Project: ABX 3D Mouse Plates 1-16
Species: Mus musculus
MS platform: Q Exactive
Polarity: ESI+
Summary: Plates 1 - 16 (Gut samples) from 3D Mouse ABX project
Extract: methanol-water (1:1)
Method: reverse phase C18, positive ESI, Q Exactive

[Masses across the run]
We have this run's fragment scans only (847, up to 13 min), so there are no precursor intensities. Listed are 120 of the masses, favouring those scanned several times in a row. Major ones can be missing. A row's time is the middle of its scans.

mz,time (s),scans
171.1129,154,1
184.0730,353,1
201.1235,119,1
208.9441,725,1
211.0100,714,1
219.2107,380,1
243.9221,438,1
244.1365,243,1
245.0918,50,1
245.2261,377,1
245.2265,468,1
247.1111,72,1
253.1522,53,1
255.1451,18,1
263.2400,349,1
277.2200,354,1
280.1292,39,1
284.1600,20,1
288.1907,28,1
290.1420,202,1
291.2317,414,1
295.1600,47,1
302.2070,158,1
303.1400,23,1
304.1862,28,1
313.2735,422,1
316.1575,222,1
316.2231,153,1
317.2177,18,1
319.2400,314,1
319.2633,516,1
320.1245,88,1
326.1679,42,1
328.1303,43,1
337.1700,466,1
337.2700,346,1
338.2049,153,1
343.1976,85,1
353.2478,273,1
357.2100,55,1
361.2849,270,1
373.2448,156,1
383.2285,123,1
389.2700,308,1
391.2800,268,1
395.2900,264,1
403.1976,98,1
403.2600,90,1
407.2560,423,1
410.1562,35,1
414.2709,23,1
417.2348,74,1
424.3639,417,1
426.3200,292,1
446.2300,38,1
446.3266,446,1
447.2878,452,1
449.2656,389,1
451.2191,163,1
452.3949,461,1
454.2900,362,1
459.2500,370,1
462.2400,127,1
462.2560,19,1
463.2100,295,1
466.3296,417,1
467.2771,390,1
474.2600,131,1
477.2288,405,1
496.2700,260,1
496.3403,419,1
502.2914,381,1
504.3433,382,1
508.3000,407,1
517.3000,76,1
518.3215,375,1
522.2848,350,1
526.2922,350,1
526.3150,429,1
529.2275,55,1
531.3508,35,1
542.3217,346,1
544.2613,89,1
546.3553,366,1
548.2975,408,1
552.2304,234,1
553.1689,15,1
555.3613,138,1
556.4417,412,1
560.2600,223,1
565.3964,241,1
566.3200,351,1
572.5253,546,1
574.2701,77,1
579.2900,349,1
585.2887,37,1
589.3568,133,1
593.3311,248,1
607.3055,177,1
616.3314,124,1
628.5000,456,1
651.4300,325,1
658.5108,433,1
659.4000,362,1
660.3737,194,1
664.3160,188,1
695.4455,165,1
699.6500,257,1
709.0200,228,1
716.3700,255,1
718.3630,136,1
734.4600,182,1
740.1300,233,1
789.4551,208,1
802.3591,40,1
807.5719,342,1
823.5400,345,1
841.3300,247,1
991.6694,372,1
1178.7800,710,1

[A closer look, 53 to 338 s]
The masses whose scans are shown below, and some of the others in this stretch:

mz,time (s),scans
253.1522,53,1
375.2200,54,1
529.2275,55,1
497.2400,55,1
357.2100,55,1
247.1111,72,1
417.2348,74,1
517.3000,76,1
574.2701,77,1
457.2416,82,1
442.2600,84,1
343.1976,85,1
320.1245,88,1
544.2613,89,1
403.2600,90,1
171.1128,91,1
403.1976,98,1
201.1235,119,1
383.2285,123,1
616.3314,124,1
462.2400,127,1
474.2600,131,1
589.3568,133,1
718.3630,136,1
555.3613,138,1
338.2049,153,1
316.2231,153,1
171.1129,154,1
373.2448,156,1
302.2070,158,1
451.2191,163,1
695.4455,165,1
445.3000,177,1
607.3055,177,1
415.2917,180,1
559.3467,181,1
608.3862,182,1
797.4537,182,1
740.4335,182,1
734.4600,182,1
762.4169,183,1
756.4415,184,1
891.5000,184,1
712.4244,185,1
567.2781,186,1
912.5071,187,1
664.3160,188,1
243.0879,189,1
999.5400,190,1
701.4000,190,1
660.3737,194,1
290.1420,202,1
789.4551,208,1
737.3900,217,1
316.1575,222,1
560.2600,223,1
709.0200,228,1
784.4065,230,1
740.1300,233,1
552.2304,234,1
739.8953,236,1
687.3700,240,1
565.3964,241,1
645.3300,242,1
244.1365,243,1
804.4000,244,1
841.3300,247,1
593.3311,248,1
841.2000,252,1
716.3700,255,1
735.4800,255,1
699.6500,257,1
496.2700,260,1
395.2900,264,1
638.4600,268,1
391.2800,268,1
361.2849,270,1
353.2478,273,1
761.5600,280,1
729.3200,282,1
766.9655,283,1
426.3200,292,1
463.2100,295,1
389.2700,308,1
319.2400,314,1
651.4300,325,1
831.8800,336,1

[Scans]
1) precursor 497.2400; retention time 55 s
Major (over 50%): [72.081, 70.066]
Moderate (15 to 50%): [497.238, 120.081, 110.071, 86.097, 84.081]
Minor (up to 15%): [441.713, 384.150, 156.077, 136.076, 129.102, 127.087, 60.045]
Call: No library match. Tentative formulas, best first: C26H33N4O6+ 0.14. Small ions: 156.077 C6H10N3O2+, 136.076 C8H10NO+, 127.087 C6H11N2O+, 120.081 C8H10N+, 110.071 C5H8N3+, 86.097 C5H12N+, 84.081 C5H10N+, 72.081 C4H10N+, 70.066 C4H8N+, 60.045 C2H6NO+. Commonly read as 120.081 (phenylalanine immonium), 110.071 (histidine immonium), 86.097 (leucine or isoleucine immonium), though other structures fit.

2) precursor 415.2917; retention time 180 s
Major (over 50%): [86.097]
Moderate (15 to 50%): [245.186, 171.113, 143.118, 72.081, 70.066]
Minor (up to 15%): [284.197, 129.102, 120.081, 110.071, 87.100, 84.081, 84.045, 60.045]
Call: [M+H]+ of C20H38N4O5; a weak lead is CC(C)CC(NC(=O)C(CC(C)C)NC(=O)C(NC(=O)C(C)N)C(C)C)C(=O)O or something close to it. (p = 0.51).
Peak formulas, by exact mass:
- m/z 284.197 C14H26N3O3+
- m/z 245.186 C12H25N2O3+
- m/z 171.113 C8H15N2O2+
- m/z 143.118 C7H15N2O+
- m/z 120.081 C8H10N+
- m/z 110.071 C5H8N3+
- m/z 86.097 C5H12N+
- m/z 84.081 C5H10N+
- m/z 72.081 C4H10N+
- m/z 70.066 C4H8N+

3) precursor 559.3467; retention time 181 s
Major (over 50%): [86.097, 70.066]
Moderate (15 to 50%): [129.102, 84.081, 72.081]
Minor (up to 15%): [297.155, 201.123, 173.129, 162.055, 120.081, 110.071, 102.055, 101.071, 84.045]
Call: C25H47N6O8+; most likely C25H46N6O8 as [M+H]+. No structure assigned. (p = 0.89).
Peak formulas, by exact mass:
- m/z 201.123 C9H17N2O3+
- m/z 173.129 C8H17N2O2+
- m/z 162.055 C9H8NO2+
- m/z 120.081 C8H10N+
- m/z 110.071 C5H8N3+
- m/z 102.055 C4H8NO2+
- m/z 101.071 C4H9N2O+
- m/z 86.097 C5H12N+
- m/z 84.081 C5H10N+
- m/z 84.045 C4H6NO+
- m/z 72.081 C4H10N+
- m/z 70.066 C4H8N+

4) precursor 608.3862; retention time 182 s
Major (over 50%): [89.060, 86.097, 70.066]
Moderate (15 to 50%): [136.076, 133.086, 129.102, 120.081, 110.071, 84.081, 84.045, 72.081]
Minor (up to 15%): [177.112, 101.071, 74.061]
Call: Ion formula probably C26H58NO14+. (p = 0.78).
Peak formulas, by exact mass:
- m/z 177.112 C8H17O4+
- m/z 133.086 C6H13O3+
- m/z 89.060 C4H9O2+

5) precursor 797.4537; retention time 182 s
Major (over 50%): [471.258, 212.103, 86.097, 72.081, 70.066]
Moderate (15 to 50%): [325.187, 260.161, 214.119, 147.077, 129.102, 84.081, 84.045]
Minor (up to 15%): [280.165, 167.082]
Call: C35H61N10O11+; most likely C35H60N10O11 as [M+H]+. No structure assigned. (p = 0.77).
Peak formulas, by exact mass:
- m/z 280.165 C14H22N3O3+
- m/z 214.119 C9H16N3O3+
- m/z 212.103 C9H14N3O3+
- m/z 167.082 C8H11N2O2+
- m/z 147.077 C5H11N2O3+
- m/z 86.097 C5H12N+
- m/z 84.081 C5H10N+
- m/z 84.045 C4H6NO+
- m/z 72.081 C4H10N+
- m/z 70.066 C4H8N+

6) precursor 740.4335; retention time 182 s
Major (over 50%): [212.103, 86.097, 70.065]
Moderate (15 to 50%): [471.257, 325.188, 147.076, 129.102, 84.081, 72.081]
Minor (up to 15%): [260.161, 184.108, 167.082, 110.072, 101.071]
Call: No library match. No formula scored well. Small ions: 167.082 C8H11N2O2+, 147.076 C5H11N2O3+, 110.072 C5H8N3+, 101.071 C4H9N2O+, 86.097 C5H12N+, 84.081 C5H10N+, 72.081 C4H10N+, 70.065 C4H8N+. Commonly read as 86.097 (leucine or isoleucine immonium), 84.081 (lysine or pipecolate immonium), 70.065 (proline immonium), though other structures fit.

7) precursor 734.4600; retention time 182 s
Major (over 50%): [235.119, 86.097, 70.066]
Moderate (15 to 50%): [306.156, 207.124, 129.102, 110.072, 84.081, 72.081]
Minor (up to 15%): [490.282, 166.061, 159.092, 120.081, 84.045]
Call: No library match. No formula scored well. Small ions: 159.092 C10H11N2+, 120.081 C8H10N+, 110.072 C5H8N3+, 86.097 C5H12N+, 84.081 C5H10N+, 84.045 C4H6NO+, 72.081 C4H10N+, 70.066 C4H8N+. Commonly read as 110.072 (histidine immonium), 86.097 (leucine or isoleucine immonium), 84.081 (lysine or pipecolate immonium), though other structures fit.

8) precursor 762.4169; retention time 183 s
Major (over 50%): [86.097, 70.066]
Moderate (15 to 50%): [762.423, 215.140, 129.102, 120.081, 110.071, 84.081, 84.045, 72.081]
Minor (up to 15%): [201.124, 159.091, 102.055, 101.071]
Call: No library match. No formula scored well. Small ions: 159.091 C10H11N2+, 120.081 C8H10N+, 110.071 C5H8N3+, 102.055 C4H8NO2+, 101.071 C4H9N2O+, 86.097 C5H12N+, 84.081 C5H10N+, 84.045 C4H6NO+, 72.081 C4H10N+, 70.066 C4H8N+. Commonly read as 120.081 (phenylalanine immonium), 110.071 (histidine immonium), 86.097 (leucine or isoleucine immonium), though other structures fit.

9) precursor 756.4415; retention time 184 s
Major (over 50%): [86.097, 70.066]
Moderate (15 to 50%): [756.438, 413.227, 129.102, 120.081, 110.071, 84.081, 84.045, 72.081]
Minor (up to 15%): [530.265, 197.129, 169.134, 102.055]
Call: Ion formula probably C35H59N9NaO8+. Another ion of the same compound would help confirm this. (p = 0.73).
Peak formulas, by exact mass:
- m/z 756.438 precursor
- m/z 530.265 C18H37N9NaO8+
- m/z 197.129 C10H17N2O2+
- m/z 169.134 C9H17N2O+
- m/z 120.081 C8H10N+
- m/z 110.071 C5H8N3+
- m/z 102.055 C4H8NO2+
- m/z 86.097 C5H12N+
- m/z 84.081 C5H10N+
- m/z 84.045 C4H6NO+
- m/z 72.081 C4H10N+
- m/z 70.066 C4H8N+

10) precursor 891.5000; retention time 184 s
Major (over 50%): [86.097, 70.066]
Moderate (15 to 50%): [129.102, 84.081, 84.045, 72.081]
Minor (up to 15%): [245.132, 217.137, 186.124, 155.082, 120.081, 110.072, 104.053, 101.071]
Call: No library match. No formula scored well. Small ions: 155.082 C7H11N2O2+, 120.081 C8H10N+, 110.072 C5H8N3+, 101.071 C4H9N2O+, 86.097 C5H12N+, 84.081 C5H10N+, 84.045 C4H6NO+, 72.081 C4H10N+, 70.066 C4H8N+. Commonly read as 86.097 (leucine or isoleucine immonium), 84.081 (lysine or pipecolate immonium), 84.045 (glutamate or glutamine fragment), though other structures fit.

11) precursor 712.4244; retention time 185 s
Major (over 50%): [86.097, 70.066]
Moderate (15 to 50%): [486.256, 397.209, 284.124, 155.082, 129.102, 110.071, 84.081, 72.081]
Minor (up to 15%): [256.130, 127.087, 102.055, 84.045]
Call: C33H58N7O10+; most likely C33H57N7O10 as [M+H]+. No structure assigned. (p = 0.85).
Peak formulas, by exact mass:
- m/z 486.256 C21H36N5O8+
- m/z 397.209 C18H29N4O6+
- m/z 284.124 C12H18N3O5+
- m/z 256.130 C11H18N3O4+
- m/z 155.082 C7H11N2O2+
- m/z 127.087 C6H11N2O+
- m/z 110.071 C5H8N3+
- m/z 102.055 C4H8NO2+
- m/z 86.097 C5H12N+
- m/z 84.081 C5H10N+
- m/z 84.045 C4H6NO+
- m/z 72.081 C4H10N+
- m/z 70.066 C4H8N+

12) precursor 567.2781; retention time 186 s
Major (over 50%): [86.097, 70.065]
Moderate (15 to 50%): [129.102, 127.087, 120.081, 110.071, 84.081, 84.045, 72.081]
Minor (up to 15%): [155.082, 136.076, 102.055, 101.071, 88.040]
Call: Ion formula probably C28H40N4NaO7+. Another ion of the same compound would help confirm this. (p = 0.60).
Peak formulas, by exact mass:
- m/z 155.082 C7H11N2O2+
- m/z 136.076 C8H10NO+
- m/z 127.087 C6H11N2O+
- m/z 120.081 C8H10N+
- m/z 110.071 C5H8N3+
- m/z 102.055 C4H8NO2+
- m/z 101.071 C4H9N2O+
- m/z 88.040 C3H6NO2+
- m/z 86.097 C5H12N+
- m/z 84.081 C5H10N+
- m/z 84.045 C4H6NO+
- m/z 72.081 C4H10N+
- m/z 70.065 C4H8N+

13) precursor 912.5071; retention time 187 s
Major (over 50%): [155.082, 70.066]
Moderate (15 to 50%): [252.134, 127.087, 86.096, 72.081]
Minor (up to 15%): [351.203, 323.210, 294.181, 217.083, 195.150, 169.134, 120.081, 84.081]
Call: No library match. No formula scored well. Small ions: 169.134 C9H17N2O+, 155.082 C7H11N2O2+, 127.087 C6H11N2O+, 120.081 C8H10N+, 86.096 C5H12N+, 84.081 C5H10N+, 72.081 C4H10N+, 70.066 C4H8N+. Commonly read as 86.096 (leucine or isoleucine immonium), 70.066 (proline immonium), though other structures fit.

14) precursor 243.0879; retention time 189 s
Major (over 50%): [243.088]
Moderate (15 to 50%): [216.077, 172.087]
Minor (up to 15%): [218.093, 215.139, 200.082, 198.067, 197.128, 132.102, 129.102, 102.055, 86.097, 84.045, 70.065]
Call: Likely lumichrome, Cc1cc2nc3[nH]c(=O)[nH]c(=O)c3nc2cc1C (C12H10N4O2, [M+H]+). (p = 0.85). Likely class: Pteridines and derivatives.
Structure candidates for C12H10N4O2 [M+H]+, most likely first:
- lumichrome, Cc1cc2nc3[nH]c(=O)[nH]c(=O)c3nc2cc1C 85%
- something else 15%
Peak formulas, by exact mass:
- m/z 243.088 precursor
- m/z 216.077 C11H10N3O2+ (HCN lost)
- m/z 200.082 C11H10N3O+ (HNCO lost)
- m/z 198.067 C11H8N3O+ (CH3NO lost)
- m/z 172.087 C10H10N3+ (C2HNO2 lost)
- m/z 84.045 C4H6NO+

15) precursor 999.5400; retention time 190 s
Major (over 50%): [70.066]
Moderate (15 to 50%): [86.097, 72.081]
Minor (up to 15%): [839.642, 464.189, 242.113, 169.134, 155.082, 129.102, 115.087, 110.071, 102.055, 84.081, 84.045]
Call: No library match. No formula scored well. Small ions: 169.134 C9H17N2O+, 155.082 C7H11N2O2+, 115.087 C5H11N2O+, 102.055 C4H8NO2+, 86.097 C5H12N+, 84.081 C5H10N+, 84.045 C4H6NO+, 72.081 C4H10N+, 70.066 C4H8N+. Commonly read as 86.097 (leucine or isoleucine immonium), 70.066 (proline immonium), though other structures fit.

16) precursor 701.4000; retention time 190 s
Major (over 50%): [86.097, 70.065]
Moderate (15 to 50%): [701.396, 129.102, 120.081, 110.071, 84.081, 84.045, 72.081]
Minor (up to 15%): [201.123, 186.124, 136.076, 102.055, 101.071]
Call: Ion formula probably C34H53N8O8+. Another ion of the same compound would help confirm this. (p = 0.70).
Peak formulas, by exact mass:
- m/z 701.396 precursor
- m/z 201.123 C9H17N2O3+
- m/z 186.124 C8H16N3O2+
- m/z 136.076 C8H10NO+
- m/z 120.081 C8H10N+
- m/z 110.071 C5H8N3+
- m/z 102.055 C4H8NO2+
- m/z 101.071 C4H9N2O+
- m/z 86.097 C5H12N+
- m/z 84.081 C5H10N+
- m/z 84.045 C4H6NO+
- m/z 72.081 C4H10N+
- m/z 70.065 C4H8N+

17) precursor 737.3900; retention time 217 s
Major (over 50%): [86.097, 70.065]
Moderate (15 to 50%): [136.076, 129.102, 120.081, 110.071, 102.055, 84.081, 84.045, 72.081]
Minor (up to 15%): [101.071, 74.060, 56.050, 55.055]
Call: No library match. No formula scored well. Small ions: 136.076 C8H10NO+, 120.081 C8H10N+, 110.071 C5H8N3+, 102.055 C4H8NO2+, 101.071 C4H9N2O+, 86.097 C5H12N+, 84.081 C5H10N+, 84.045 C4H6NO+, 74.060 C3H8NO+, 72.081 C4H10N+, 70.065 C4H8N+, 56.050 C3H6N+, 55.055 C4H7+. Commonly read as 136.076 (tyrosine immonium), 120.081 (phenylalanine immonium), 110.071 (histidine immonium), though other structures fit.

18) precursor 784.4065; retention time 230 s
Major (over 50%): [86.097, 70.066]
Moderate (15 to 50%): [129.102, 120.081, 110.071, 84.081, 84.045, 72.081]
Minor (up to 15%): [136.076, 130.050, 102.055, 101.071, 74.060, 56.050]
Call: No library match. No formula scored well. Small ions: 136.076 C8H10NO+, 130.050 C5H8NO3+, 120.081 C8H10N+, 110.071 C5H8N3+, 102.055 C4H8NO2+, 101.071 C4H9N2O+, 86.097 C5H12N+, 84.081 C5H10N+, 84.045 C4H6NO+, 74.060 C3H8NO+, 72.081 C4H10N+, 70.066 C4H8N+, 56.050 C3H6N+. Commonly read as 120.081 (phenylalanine immonium), 110.071 (histidine immonium), 86.097 (leucine or isoleucine immonium), though other structures fit.

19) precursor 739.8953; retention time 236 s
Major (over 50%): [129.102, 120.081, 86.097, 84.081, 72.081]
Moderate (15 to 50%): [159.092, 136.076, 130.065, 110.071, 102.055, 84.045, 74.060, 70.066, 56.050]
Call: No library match. No formula scored well. Small ions: 159.092 C10H11N2+, 136.076 C8H10NO+, 130.065 C9H8N+, 120.081 C8H10N+, 110.071 C5H8N3+, 102.055 C4H8NO2+, 86.097 C5H12N+, 84.081 C5H10N+, 84.045 C4H6NO+, 74.060 C3H8NO+, 72.081 C4H10N+, 70.066 C4H8N+, 56.050 C3H6N+. Commonly read as 159.092 (tryptophan immonium), 136.076 (tyrosine immonium), 130.065 (indole methylene), though other structures fit.

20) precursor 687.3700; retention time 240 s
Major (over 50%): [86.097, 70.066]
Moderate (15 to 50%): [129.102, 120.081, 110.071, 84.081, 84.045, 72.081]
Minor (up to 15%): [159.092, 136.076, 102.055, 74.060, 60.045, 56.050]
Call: Ion formula probably C34H51N6O9+. The call may need more than this one scan. (p = 0.72).
Peak formulas, by exact mass:
- m/z 159.092 C10H11N2+
- m/z 136.076 C8H10NO+
- m/z 120.081 C8H10N+
- m/z 110.071 C5H8N3+
- m/z 102.055 C4H8NO2+
- m/z 86.097 C5H12N+
- m/z 84.081 C5H10N+
- m/z 84.045 C4H6NO+
- m/z 74.060 C3H8NO+
- m/z 72.081 C4H10N+
- m/z 70.066 C4H8N+
- m/z 60.045 C2H6NO+
- m/z 56.050 C3H6N+

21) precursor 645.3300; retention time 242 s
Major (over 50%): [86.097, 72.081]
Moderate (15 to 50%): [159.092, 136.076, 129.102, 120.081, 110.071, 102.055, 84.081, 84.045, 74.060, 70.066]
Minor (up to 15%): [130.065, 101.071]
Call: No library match. No formula scored well. Small ions: 159.092 C10H11N2+, 136.076 C8H10NO+, 130.065 C9H8N+, 120.081 C8H10N+, 110.071 C5H8N3+, 102.055 C4H8NO2+, 101.071 C4H9N2O+, 86.097 C5H12N+, 84.081 C5H10N+, 84.045 C4H6NO+, 74.060 C3H8NO+, 72.081 C4H10N+, 70.066 C4H8N+. Commonly read as 159.092 (tryptophan immonium), 136.076 (tyrosine immonium), 120.081 (phenylalanine immonium), though other structures fit.

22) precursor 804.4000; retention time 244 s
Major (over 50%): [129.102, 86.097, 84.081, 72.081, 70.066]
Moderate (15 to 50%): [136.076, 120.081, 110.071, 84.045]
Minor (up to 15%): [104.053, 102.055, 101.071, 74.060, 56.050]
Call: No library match. No formula scored well. Small ions: 136.076 C8H10NO+, 120.081 C8H10N+, 110.071 C5H8N3+, 102.055 C4H8NO2+, 101.071 C4H9N2O+, 86.097 C5H12N+, 84.081 C5H10N+, 84.045 C4H6NO+, 74.060 C3H8NO+, 72.081 C4H10N+, 70.066 C4H8N+, 56.050 C3H6N+. Commonly read as 136.076 (tyrosine immonium), 120.081 (phenylalanine immonium), 110.071 (histidine immonium), though other structures fit.

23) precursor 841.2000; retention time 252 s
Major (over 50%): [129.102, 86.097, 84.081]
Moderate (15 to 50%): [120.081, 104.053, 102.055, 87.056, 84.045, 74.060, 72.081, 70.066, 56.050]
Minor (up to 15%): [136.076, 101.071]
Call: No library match. No formula scored well. Small ions: 136.076 C8H10NO+, 120.081 C8H10N+, 102.055 C4H8NO2+, 101.071 C4H9N2O+, 87.056 C3H7N2O+, 86.097 C5H12N+, 84.081 C5H10N+, 84.045 C4H6NO+, 74.060 C3H8NO+, 72.081 C4H10N+, 70.066 C4H8N+, 56.050 C3H6N+. Commonly read as 120.081 (phenylalanine immonium), 86.097 (leucine or isoleucine immonium), 84.081 (lysine or pipecolate immonium), though other structures fit.

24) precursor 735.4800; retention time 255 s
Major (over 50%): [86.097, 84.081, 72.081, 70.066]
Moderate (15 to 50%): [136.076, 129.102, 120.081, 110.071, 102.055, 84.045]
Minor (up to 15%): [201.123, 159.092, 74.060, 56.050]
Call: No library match. Tentative formulas, best first: C40H67N2O10+ 0.24. Small ions: 159.092 C10H11N2+, 136.076 C8H10NO+, 120.081 C8H10N+, 110.071 C5H8N3+, 102.055 C4H8NO2+, 86.097 C5H12N+, 84.081 C5H10N+, 84.045 C4H6NO+, 74.060 C3H8NO+, 72.081 C4H10N+, 70.066 C4H8N+, 56.050 C3H6N+. Commonly read as 136.076 (tyrosine immonium), 120.081 (phenylalanine immonium), 110.071 (histidine immonium), though other structures fit.

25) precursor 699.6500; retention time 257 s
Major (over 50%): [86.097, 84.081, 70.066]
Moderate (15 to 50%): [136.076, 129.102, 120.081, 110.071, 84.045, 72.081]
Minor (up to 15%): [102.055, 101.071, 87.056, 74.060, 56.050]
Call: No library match. No formula scored well. Small ions: 136.076 C8H10NO+, 120.081 C8H10N+, 110.071 C5H8N3+, 102.055 C4H8NO2+, 101.071 C4H9N2O+, 87.056 C3H7N2O+, 86.097 C5H12N+, 84.081 C5H10N+, 84.045 C4H6NO+, 74.060 C3H8NO+, 72.081 C4H10N+, 70.066 C4H8N+, 56.050 C3H6N+. Commonly read as 136.076 (tyrosine immonium), 120.081 (phenylalanine immonium), 110.071 (histidine immonium), though other structures fit.

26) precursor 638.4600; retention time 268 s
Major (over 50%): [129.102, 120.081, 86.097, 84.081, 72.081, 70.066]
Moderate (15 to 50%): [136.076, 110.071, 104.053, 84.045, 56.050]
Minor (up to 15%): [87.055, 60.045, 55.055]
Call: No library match. No formula scored well. Small ions: 136.076 C8H10NO+, 120.081 C8H10N+, 110.071 C5H8N3+, 87.055 C3H7N2O+, 86.097 C5H12N+, 84.081 C5H10N+, 84.045 C4H6NO+, 72.081 C4H10N+, 70.066 C4H8N+, 60.045 C2H6NO+, 56.050 C3H6N+, 55.055 C4H7+. Commonly read as 136.076 (tyrosine immonium), 120.081 (phenylalanine immonium), 110.071 (histidine immonium), though other structures fit.

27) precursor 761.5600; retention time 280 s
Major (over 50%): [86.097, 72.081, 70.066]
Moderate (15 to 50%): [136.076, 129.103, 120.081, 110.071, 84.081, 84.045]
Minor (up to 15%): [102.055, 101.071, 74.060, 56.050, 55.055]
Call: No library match. No formula scored well. Small ions: 136.076 C8H10NO+, 120.081 C8H10N+, 110.071 C5H8N3+, 102.055 C4H8NO2+, 101.071 C4H9N2O+, 86.097 C5H12N+, 84.081 C5H10N+, 84.045 C4H6NO+, 74.060 C3H8NO+, 72.081 C4H10N+, 70.066 C4H8N+, 56.050 C3H6N+, 55.055 C4H7+. Commonly read as 136.076 (tyrosine immonium), 120.081 (phenylalanine immonium), 110.071 (histidine immonium), though other structures fit.

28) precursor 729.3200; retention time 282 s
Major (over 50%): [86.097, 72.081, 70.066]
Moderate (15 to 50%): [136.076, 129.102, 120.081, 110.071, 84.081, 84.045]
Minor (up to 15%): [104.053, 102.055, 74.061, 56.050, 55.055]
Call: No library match. No formula scored well. Small ions: 136.076 C8H10NO+, 120.081 C8H10N+, 110.071 C5H8N3+, 102.055 C4H8NO2+, 86.097 C5H12N+, 84.081 C5H10N+, 84.045 C4H6NO+, 74.061 C3H8NO+, 72.081 C4H10N+, 70.066 C4H8N+, 56.050 C3H6N+, 55.055 C4H7+. Commonly read as 136.076 (tyrosine immonium), 120.081 (phenylalanine immonium), 110.071 (histidine immonium), though other structures fit.

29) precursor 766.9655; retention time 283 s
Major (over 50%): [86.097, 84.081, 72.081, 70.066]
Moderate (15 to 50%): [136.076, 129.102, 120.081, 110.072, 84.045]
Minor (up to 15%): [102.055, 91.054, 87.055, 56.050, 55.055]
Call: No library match. No formula scored well. Small ions: 136.076 C8H10NO+, 120.081 C8H10N+, 110.072 C5H8N3+, 102.055 C4H8NO2+, 91.054 C7H7+, 87.055 C3H7N2O+, 86.097 C5H12N+, 84.081 C5H10N+, 84.045 C4H6NO+, 72.081 C4H10N+, 70.066 C4H8N+, 56.050 C3H6N+, 55.055 C4H7+. Commonly read as 136.076 (tyrosine immonium), 120.081 (phenylalanine immonium), 110.072 (histidine immonium), though other structures fit.

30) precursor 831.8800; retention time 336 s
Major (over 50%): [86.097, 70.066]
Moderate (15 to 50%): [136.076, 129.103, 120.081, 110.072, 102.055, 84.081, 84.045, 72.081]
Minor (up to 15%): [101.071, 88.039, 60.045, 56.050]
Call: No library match. No formula scored well. Small ions: 136.076 C8H10NO+, 120.081 C8H10N+, 110.072 C5H8N3+, 102.055 C4H8NO2+, 101.071 C4H9N2O+, 88.039 C3H6NO2+, 86.097 C5H12N+, 84.081 C5H10N+, 84.045 C4H6NO+, 72.081 C4H10N+, 70.066 C4H8N+, 60.045 C2H6NO+, 56.050 C3H6N+. Commonly read as 136.076 (tyrosine immonium), 120.081 (phenylalanine immonium), 110.072 (histidine immonium), though other structures fit.

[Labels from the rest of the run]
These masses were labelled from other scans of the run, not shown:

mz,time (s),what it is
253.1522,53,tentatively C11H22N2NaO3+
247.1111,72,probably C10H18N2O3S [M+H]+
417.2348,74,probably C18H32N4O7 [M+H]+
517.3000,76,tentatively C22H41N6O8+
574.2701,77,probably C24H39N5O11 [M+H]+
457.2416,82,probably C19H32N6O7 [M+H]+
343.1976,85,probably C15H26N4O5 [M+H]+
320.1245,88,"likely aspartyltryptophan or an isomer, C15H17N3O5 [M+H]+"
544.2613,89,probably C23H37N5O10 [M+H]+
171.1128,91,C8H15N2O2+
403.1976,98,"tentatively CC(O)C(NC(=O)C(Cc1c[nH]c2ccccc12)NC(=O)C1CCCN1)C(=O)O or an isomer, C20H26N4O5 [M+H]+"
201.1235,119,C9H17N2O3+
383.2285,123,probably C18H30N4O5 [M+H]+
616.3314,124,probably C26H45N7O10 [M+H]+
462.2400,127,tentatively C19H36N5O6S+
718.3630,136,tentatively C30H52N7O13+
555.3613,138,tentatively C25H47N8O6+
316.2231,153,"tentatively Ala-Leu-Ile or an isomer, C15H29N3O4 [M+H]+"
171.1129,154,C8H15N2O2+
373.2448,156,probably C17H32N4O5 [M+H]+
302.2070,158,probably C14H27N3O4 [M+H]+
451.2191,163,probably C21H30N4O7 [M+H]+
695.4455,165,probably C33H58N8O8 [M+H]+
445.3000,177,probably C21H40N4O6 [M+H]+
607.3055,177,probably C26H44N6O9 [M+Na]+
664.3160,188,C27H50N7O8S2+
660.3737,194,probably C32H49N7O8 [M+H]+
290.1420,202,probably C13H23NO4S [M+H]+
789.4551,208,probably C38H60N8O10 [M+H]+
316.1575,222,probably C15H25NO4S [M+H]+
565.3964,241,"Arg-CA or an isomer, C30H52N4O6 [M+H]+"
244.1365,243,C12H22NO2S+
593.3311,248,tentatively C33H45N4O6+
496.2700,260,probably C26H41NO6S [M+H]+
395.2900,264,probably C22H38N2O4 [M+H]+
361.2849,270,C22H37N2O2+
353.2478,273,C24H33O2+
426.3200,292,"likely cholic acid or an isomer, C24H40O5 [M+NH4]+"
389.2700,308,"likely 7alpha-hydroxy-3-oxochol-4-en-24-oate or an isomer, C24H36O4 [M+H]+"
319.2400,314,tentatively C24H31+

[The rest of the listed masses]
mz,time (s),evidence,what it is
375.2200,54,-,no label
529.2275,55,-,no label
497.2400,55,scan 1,no label
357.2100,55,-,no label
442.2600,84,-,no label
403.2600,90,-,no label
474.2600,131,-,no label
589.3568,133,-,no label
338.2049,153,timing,probably [M+Na]+ of the molecule that gives 316.2231 (tentatively Ala-Leu-Ile or an isomer)
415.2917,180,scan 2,"tentatively CC(C)CC(NC(=O)C(CC(C)C)NC(=O)C(NC(=O)C(C)N)C(C)C)C(=O)O or an isomer, C20H38N4O5 [M+H]+"
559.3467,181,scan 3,probably C25H46N6O8 [M+H]+
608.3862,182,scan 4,tentatively C26H58NO14+
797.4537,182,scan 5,probably C35H60N10O11 [M+H]+
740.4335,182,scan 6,no label
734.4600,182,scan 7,no label
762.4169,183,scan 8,no label
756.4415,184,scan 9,tentatively C35H59N9NaO8+
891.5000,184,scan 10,no label
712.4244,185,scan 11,probably C33H57N7O10 [M+H]+
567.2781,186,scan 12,tentatively C28H40N4NaO7+
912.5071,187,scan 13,no label
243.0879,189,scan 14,"likely lumichrome, C12H10N4O2 [M+H]+"
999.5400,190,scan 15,no label
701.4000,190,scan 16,tentatively C34H53N8O8+
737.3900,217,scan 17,no label
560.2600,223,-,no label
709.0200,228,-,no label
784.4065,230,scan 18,no label
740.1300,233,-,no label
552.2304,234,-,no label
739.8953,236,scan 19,no label
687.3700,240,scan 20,tentatively C34H51N6O9+
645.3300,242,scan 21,no label
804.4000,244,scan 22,no label
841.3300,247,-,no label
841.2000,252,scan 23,no label
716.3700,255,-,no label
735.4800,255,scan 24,no label
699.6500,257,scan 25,no label
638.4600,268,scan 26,no label
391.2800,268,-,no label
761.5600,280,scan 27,no label
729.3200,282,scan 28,no label
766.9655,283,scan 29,no label
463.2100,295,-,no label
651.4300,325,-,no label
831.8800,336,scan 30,no label

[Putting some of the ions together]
- At 153 s, 2 masses probably come from one molecule, tentatively Ala-Leu-Ile or an isomer (C15H29N3O4): 316.2231 [M+H]+ and 338.2049 [M+Na]+.